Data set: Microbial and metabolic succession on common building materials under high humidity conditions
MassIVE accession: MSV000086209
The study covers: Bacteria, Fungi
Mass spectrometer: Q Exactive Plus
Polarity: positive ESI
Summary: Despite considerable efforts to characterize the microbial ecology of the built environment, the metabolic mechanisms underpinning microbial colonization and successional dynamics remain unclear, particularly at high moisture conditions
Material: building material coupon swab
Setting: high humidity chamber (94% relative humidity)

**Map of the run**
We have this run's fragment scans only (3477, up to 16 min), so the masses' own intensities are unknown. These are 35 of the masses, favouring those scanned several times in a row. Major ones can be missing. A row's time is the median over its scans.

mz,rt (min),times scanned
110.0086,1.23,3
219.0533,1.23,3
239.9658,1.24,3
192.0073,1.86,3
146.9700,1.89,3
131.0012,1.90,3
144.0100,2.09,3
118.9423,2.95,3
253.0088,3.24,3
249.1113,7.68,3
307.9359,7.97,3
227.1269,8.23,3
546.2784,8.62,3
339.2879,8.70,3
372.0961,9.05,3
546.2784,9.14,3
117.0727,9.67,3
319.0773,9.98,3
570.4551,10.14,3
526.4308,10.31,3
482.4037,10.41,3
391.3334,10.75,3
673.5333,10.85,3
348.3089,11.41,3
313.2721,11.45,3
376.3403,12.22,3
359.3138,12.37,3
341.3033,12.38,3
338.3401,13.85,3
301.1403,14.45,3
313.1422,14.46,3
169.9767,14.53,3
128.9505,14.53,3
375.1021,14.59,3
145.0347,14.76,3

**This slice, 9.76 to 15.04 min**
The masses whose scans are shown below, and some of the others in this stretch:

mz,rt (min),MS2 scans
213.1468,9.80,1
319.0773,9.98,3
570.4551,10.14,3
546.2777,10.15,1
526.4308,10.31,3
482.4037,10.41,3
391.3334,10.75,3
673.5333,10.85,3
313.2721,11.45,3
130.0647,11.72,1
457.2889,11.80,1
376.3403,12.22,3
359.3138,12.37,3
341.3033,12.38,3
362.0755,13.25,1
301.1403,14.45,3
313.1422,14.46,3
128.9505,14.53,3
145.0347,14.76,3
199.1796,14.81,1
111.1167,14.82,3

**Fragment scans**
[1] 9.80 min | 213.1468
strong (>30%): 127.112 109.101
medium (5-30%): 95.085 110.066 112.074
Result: Likely formula C12H20O3 ([M+H]+, ion C12H21O3+).
Peak formulas, by exact mass:
95.085: C7H11+
109.101: C8H13+
127.112: C8H15O+

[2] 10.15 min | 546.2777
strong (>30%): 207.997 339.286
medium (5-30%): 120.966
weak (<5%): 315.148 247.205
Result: Likely formula C24H46NO9P ([M+Na]+, ion C24H46NNaO9P+). Class: Glycerophospholipids.
Peak formulas, by exact mass:
207.997: C3H8NNaO6P+

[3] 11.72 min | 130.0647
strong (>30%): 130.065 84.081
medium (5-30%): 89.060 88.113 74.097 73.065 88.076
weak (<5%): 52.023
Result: Ion formula probably C9H8N+. Possibly formed in the source.

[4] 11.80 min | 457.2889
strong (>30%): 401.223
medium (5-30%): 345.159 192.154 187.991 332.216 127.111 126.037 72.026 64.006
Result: Ion formula probably C28H41O5+. A better scan would help confirm this. Much of the strong signal is not assigned to this ion.

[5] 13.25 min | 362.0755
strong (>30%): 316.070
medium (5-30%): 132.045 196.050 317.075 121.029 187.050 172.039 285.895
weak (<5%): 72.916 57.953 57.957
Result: Mass differences fit CH2O2 to 316.070. No formula scored well. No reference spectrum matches.

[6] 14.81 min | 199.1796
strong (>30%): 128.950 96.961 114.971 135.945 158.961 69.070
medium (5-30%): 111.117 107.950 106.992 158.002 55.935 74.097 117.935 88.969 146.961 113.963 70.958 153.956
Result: Ion formula probably C11H23N2O+. This spectrum alone may not be enough to confirm it. Much of the strong signal is not assigned to this ion.

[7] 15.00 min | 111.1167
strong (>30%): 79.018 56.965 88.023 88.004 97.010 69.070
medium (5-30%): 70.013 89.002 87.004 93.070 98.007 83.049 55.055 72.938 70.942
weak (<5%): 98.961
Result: Composition C8H15+; not identified further. A better scan would help confirm this. Much of the strong signal is not assigned to this ion.

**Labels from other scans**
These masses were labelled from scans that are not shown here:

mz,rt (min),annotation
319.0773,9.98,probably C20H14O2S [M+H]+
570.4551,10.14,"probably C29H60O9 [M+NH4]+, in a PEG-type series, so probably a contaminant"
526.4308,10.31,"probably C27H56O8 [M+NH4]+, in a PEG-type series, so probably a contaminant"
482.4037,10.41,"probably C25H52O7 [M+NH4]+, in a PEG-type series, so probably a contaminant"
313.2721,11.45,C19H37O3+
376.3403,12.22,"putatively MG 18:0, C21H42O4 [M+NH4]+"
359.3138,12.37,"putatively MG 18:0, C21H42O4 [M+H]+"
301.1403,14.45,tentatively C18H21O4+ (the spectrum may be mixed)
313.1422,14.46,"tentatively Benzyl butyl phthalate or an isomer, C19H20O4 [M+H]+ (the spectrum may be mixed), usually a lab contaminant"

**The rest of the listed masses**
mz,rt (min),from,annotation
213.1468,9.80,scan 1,probably C12H20O3 [M+H]+
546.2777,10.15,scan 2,probably C24H46NO9P [M+Na]+
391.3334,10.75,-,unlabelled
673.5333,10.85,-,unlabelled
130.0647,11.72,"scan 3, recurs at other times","tentatively C9H8N+ (perhaps background, or a peak's tail)"
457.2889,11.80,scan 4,tentatively C28H41O5+ (the spectrum may be mixed)
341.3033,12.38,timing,probably [M+H-H2O]+ of the molecule that gives 359.3138 (putatively MG 18:0)
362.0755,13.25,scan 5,unlabelled
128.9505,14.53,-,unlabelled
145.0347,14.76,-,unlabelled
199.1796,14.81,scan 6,tentatively C11H23N2O+ (the spectrum may be mixed)
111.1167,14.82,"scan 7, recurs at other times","probably C8H15+ (the spectrum may be mixed) (perhaps background, or a peak's tail)"

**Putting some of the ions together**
- At 12.37 min, 2 masses probably come from one molecule, putatively MG 18:0 (C21H42O4): 359.3138 [M+H]+ and 341.3033 [M+H-H2O]+.